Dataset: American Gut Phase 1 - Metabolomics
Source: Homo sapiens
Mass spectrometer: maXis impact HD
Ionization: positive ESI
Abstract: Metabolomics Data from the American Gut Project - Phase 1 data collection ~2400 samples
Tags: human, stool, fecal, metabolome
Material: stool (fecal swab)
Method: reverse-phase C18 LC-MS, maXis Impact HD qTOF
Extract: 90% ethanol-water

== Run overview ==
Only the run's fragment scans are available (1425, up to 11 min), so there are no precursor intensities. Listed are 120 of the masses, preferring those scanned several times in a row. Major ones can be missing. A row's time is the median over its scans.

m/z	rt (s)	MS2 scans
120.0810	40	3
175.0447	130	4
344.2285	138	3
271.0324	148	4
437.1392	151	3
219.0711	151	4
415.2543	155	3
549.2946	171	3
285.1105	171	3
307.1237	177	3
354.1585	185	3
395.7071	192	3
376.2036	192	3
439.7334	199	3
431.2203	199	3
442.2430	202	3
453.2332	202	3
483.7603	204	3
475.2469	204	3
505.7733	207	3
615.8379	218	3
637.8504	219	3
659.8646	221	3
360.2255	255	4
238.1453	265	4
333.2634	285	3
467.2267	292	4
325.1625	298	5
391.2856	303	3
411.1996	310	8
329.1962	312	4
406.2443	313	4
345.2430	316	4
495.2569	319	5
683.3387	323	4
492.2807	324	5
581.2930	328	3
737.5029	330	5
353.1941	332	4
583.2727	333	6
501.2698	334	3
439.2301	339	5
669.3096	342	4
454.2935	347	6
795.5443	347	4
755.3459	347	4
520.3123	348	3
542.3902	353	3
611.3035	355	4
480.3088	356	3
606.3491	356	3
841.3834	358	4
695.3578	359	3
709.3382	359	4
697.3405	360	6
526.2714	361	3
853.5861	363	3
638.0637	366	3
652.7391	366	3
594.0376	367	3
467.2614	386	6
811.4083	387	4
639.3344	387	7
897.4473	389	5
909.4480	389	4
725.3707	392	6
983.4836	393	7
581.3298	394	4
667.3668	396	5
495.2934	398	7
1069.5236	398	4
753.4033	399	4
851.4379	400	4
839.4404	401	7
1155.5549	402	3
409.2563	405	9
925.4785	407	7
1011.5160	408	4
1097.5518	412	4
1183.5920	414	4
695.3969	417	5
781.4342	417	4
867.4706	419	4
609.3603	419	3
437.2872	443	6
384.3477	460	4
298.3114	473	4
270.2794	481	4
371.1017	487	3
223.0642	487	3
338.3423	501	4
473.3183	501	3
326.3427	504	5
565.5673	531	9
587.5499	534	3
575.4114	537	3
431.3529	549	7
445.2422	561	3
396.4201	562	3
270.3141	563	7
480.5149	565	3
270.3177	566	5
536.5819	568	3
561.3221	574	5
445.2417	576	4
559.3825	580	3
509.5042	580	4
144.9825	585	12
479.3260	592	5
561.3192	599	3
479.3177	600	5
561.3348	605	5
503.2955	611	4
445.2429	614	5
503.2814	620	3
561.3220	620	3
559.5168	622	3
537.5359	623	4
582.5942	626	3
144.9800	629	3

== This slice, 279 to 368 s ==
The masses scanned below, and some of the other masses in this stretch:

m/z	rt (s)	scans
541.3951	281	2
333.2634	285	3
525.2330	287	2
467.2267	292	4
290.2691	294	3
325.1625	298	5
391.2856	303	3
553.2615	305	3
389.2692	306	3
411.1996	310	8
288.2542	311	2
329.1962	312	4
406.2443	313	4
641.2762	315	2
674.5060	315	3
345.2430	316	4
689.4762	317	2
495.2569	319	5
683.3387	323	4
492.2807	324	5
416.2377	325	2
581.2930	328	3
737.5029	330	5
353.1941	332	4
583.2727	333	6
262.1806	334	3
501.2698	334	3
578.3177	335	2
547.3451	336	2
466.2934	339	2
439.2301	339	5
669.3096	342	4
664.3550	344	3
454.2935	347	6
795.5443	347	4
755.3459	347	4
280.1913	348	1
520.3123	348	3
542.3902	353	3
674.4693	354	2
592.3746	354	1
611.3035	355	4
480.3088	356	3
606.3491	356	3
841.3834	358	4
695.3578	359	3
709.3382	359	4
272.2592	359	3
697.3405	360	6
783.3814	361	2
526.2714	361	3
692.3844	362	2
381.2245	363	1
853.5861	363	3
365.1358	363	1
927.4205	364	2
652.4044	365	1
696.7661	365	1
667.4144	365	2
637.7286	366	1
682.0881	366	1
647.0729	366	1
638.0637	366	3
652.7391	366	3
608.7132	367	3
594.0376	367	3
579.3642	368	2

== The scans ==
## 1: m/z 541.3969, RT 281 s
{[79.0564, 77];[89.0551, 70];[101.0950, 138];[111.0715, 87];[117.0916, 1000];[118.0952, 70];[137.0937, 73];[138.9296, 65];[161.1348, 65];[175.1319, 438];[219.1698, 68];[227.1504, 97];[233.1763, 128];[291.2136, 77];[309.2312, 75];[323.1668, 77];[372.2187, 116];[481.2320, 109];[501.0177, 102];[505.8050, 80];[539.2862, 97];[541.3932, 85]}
Likely PPG (9), CC(O)COC(C)COC(C)COC(C)COC(C)COC(C)COC(C)COC(C)COC(C)CO (C27H56O10, [M+H]+). Likely class: Organooxygen compounds.
Fragment ions: 541.3932 C27H57O10+ precursor; 175.1319 C9H19O3+; 117.0916 C6H13O2+; 101.0950 C6H13O+
Chance of each structure for C27H56O10 [M+H]+: 0.83 PPG (9), CC(O)COC(C)COC(C)COC(C)COC(C)COC(C)COC(C)COC(C)COC(C)CO; 0.17 something else

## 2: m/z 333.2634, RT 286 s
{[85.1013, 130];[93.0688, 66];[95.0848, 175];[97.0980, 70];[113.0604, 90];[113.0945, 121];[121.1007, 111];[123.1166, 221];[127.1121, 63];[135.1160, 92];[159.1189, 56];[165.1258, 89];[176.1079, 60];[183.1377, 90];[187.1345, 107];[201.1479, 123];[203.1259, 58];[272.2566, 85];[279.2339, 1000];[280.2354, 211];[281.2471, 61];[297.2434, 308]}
C18H37O5+; most likely C18H36O5 as [M+H]+. No structure assigned.

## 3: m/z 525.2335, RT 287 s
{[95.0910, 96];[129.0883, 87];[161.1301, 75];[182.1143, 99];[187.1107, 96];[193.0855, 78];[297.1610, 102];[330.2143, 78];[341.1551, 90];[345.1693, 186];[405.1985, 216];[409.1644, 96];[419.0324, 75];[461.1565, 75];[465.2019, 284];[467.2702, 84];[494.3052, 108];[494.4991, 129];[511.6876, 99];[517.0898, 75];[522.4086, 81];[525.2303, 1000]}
Tentative composition C24H38NaO11+. This scan alone may not settle the call.

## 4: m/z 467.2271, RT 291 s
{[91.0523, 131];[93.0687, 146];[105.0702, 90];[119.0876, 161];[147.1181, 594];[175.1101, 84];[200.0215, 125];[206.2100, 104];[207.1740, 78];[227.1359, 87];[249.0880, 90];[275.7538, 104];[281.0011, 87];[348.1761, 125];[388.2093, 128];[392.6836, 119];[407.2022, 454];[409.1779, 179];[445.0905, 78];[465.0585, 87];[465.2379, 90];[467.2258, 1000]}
Tentative composition C22H36NaO9+. This scan alone may not settle the call.

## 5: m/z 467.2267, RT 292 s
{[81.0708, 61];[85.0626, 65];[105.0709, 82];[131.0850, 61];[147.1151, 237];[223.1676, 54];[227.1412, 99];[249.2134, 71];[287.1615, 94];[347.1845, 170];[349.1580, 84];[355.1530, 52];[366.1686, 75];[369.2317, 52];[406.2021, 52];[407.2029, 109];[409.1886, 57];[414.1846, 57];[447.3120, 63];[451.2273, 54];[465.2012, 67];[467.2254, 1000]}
Tentative composition C22H36NaO9+. This scan alone may not settle the call.

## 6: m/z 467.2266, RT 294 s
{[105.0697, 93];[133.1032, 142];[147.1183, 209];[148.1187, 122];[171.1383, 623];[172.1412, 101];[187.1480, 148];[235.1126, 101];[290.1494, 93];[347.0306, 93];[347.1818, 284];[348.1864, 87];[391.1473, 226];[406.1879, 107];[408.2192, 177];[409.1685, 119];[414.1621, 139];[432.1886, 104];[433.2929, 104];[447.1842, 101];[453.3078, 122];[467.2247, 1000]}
Tentative composition C22H36NaO9+. This scan alone may not settle the call.

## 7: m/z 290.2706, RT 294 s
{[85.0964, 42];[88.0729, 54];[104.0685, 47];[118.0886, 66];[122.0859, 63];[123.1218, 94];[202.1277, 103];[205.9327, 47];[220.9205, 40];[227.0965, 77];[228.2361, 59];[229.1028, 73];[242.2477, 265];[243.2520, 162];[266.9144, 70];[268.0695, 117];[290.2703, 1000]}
Ion formula C16H36NO3+; adduct and structure open. This scan alone may not settle the call.

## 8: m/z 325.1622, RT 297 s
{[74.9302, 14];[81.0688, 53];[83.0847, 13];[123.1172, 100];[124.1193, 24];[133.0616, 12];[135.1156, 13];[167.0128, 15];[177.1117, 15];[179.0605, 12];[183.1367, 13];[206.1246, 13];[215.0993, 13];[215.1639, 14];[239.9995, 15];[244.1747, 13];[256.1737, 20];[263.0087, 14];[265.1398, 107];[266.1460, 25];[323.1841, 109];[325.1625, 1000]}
C15H26NaO6+; most likely C15H26O6 as [M+Na]+. No structure assigned.

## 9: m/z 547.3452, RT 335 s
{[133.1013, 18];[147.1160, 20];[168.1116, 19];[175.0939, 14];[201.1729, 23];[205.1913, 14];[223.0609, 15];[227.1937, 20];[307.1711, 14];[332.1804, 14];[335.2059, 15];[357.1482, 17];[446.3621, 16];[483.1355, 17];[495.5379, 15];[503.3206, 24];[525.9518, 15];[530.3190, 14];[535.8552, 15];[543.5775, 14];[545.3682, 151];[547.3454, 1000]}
Small ions: 147.1160 C11H15+, 133.1013 C10H13+.

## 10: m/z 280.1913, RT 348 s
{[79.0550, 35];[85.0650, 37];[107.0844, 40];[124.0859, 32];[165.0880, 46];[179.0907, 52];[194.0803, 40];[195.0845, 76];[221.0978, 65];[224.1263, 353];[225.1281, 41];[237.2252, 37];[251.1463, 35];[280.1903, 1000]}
Tentative composition C16H26NO3+.
Fragment ions: 280.1903 C16H26NO3+ precursor; 224.1263 C12H18NO3+ loss of C4H8; 194.0803 C10H12NO3+ loss of C6H14; 107.0844 C8H11+; 85.0650 C5H9O+; 79.0550 C6H7+

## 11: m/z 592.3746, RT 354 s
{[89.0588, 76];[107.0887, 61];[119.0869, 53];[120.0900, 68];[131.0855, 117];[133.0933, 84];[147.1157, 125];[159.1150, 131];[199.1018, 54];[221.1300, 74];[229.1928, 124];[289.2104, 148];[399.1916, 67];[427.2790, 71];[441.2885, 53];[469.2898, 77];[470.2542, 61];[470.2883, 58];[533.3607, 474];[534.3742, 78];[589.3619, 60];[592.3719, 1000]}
Small ions: 147.1157 C11H15+, 131.0855 C10H11+, 89.0588 C4H9O2+.

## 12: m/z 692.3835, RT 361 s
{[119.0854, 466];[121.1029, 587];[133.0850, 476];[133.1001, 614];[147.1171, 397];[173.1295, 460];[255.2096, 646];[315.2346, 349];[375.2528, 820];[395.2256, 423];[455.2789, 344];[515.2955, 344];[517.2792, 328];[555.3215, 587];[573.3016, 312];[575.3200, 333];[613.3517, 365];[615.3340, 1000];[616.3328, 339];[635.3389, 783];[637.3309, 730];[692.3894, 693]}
Small ions: 147.1171 C11H15+, 133.1001 C10H13+, 119.0854 C9H11+.

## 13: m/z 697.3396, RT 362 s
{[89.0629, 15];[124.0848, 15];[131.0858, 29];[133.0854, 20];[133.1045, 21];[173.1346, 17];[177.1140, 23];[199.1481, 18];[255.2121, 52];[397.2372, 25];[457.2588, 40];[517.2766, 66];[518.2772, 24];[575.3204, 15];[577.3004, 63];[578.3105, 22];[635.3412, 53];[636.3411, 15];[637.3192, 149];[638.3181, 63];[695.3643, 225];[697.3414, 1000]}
Tentative composition C33H54NaO14+. This scan alone may not settle the call.

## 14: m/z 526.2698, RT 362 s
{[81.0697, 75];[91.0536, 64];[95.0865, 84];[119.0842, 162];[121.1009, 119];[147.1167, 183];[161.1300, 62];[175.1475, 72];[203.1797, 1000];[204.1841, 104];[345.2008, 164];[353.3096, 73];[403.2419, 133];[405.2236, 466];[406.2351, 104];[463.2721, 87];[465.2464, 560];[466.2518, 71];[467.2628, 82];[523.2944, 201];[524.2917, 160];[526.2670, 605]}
Small ions: 147.1167 C11H15+, 121.1009 C9H13+, 91.0536 C7H7+, 81.0697 C6H9+.

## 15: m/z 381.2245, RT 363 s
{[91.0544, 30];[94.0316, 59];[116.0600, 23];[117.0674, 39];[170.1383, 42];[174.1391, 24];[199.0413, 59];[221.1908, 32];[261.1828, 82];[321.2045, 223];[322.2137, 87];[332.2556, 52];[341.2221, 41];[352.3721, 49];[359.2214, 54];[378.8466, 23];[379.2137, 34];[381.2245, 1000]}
Tentative composition C19H34NaO6+. This scan alone may not settle the call.
Fragment ions: 381.2245 C19H34NaO6+ precursor; 322.2137 C19H30O4+•; 221.1908 C15H25O+; 174.1391 C13H18+•; 91.0544 C7H7+

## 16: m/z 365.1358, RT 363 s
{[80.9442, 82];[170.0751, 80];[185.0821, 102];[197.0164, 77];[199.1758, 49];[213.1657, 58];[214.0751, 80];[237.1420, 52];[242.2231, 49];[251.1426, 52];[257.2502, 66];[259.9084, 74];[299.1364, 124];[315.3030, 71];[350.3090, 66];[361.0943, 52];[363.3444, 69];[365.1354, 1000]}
Tentative composition C20H22NaO5+. This scan alone may not settle the call.

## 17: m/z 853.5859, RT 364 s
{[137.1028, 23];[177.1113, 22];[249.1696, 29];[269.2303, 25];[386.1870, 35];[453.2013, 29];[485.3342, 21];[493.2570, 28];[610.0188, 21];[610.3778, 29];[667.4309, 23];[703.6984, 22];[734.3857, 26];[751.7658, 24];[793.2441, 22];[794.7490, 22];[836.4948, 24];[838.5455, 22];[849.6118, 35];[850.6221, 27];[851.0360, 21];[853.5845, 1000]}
Tentative composition C42H86NaO15+. This ion alone may not settle the call.

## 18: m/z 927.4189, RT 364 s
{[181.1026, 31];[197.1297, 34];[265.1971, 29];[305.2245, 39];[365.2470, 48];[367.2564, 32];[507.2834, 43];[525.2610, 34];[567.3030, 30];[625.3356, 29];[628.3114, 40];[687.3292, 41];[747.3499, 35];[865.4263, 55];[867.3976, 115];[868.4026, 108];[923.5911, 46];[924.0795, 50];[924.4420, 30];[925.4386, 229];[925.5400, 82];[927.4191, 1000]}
Tentative composition C43H68NaO20+. This scan alone may not settle the call.

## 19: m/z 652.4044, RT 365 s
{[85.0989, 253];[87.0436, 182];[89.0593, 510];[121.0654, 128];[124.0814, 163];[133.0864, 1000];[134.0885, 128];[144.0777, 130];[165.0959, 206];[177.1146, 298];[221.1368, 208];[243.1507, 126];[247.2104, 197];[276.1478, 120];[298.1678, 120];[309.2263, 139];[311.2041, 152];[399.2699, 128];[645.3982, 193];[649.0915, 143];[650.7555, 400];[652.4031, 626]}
Tentative composition C35H58NO10+. This spectrum alone may not be enough to confirm it.
Fragment ions: 652.4031 C35H58NO10+ precursor; 311.2041 C14H31O7+; 309.2263 C15H33O6+; 121.0654 C8H9O+; 87.0436 C4H7O2+

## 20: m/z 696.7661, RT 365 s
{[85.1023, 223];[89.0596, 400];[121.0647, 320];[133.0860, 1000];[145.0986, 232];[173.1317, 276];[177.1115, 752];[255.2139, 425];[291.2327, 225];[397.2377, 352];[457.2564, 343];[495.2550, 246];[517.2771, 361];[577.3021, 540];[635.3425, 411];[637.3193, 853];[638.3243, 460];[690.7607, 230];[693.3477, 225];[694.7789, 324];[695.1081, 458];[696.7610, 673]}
Small ions: 173.1317 C13H17+, 133.0860 C6H13O3+, 89.0596 C4H9O2+.

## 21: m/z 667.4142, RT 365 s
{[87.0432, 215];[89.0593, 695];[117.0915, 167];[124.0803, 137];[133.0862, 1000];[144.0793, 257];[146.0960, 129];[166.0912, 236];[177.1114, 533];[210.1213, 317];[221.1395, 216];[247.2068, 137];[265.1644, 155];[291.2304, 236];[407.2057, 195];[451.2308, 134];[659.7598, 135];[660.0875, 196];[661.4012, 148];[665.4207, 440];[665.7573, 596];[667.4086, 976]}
Small ions: 146.0960 C10H12N+, 133.0862 C6H13O3+, 117.0915 C6H13O2+, 89.0593 C4H9O2+, 87.0432 C4H7O2+.

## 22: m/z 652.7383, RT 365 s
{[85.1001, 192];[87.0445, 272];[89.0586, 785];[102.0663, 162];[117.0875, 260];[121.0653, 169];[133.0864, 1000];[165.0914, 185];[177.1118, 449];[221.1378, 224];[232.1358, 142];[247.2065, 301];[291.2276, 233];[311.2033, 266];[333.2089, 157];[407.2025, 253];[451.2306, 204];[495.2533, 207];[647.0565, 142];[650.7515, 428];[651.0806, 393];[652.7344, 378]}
Small ions: 133.0864 C6H13O3+, 121.0653 C8H9O+, 89.0586 C4H9O2+, 87.0445 C4H7O2+, 85.1001 C6H13+.

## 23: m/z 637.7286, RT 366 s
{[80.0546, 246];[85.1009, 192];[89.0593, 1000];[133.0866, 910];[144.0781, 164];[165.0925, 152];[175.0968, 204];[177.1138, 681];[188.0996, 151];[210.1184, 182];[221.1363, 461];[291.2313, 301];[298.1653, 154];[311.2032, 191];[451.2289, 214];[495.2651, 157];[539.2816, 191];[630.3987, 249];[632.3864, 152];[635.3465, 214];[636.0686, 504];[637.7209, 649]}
Small ions: 133.0866 C6H13O3+, 89.0593 C4H9O2+, 85.1009 C6H13+.

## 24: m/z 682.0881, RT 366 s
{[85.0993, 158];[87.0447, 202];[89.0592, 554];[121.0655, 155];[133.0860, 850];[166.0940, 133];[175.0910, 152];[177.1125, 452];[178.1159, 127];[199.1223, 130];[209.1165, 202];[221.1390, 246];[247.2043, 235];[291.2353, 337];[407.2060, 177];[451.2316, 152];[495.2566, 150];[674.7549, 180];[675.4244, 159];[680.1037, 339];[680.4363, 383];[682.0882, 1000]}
Small ions: 133.0860 C6H13O3+, 121.0655 C8H9O+, 89.0592 C4H9O2+, 87.0447 C4H7O2+.

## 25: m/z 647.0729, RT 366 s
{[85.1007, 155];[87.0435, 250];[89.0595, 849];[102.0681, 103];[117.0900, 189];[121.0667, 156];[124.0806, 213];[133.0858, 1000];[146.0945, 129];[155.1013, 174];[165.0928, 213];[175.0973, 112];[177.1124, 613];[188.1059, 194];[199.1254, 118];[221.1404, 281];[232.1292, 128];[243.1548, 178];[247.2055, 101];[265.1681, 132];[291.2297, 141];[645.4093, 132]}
Small ions: 89.0595 C4H9O2+, 87.0435 C4H7O2+, 85.1007 C6H13+.

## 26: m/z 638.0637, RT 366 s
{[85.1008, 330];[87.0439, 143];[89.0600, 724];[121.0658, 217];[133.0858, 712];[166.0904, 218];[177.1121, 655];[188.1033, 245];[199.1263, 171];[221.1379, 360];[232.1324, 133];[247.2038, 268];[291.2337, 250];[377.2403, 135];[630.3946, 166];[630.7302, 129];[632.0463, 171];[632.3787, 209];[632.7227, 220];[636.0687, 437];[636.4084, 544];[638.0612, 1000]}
Small ions: 89.0600 C4H9O2+, 87.0439 C4H7O2+, 85.1008 C6H13+.

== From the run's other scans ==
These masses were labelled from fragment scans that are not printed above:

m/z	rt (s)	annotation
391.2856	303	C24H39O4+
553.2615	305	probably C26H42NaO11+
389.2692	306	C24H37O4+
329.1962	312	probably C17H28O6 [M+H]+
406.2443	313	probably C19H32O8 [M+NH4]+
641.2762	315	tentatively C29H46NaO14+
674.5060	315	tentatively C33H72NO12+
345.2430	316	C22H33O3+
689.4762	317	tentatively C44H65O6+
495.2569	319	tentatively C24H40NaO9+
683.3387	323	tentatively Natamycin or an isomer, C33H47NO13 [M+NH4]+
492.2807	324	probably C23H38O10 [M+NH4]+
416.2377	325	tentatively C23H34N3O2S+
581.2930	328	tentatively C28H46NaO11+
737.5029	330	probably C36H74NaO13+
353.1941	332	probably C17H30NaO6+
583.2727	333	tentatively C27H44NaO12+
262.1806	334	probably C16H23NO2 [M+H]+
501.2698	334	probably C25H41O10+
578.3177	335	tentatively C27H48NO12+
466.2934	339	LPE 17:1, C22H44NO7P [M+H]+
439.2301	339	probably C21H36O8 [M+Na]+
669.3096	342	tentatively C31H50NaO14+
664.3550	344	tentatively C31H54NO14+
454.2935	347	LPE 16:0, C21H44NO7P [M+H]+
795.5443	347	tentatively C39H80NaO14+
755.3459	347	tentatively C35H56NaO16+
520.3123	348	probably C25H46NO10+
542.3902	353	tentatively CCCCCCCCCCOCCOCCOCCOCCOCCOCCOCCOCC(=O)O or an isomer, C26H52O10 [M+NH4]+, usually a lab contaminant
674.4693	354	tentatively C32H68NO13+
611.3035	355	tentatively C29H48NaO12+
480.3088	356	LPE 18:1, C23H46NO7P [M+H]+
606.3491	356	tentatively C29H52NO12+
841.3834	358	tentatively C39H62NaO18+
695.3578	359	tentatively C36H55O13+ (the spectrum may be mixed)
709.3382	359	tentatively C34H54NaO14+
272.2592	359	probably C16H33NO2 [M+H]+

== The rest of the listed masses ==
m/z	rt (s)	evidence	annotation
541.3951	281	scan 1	likely PPG (9), C27H56O10 [M+H]+, usually a lab contaminant
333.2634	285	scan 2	probably C18H36O5 [M+H]+
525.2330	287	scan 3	tentatively C24H38NaO11+
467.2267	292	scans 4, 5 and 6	tentatively C22H36NaO9+
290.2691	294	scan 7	probably C16H36NO3+
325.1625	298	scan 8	probably C15H26O6 [M+Na]+
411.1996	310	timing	probably [M+Na]+ of the molecule that gives 406.2443 (C19H32O8)
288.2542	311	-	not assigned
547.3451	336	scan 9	not assigned
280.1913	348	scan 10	tentatively C16H26NO3+
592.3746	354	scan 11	not assigned
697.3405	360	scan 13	tentatively C33H54NaO14+
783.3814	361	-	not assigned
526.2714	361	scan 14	not assigned
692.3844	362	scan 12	not assigned
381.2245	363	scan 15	tentatively C19H34NaO6+
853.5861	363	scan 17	tentatively C42H86NaO15+
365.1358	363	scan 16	tentatively C20H22NaO5+
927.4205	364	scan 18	tentatively C43H68NaO20+
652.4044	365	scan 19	tentatively C35H58NO10+
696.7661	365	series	likely an ethoxylated polymer, in a series with steps of C2H4O
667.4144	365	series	likely an ethoxylated polymer, in a series with steps of C2H4O
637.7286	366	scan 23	not assigned
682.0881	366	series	likely an ethoxylated polymer, in a series with steps of C2H4O
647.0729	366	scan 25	not assigned
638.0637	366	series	likely an ethoxylated polymer, in a series with steps of C2H4O
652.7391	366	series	likely an ethoxylated polymer, in a series with steps of C2H4O
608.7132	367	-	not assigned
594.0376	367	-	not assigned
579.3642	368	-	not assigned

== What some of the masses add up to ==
- At 313 s, 2 masses probably come from one molecule, C19H32O8: 406.2443 [M+NH4]+ and 411.1996 [M+Na]+.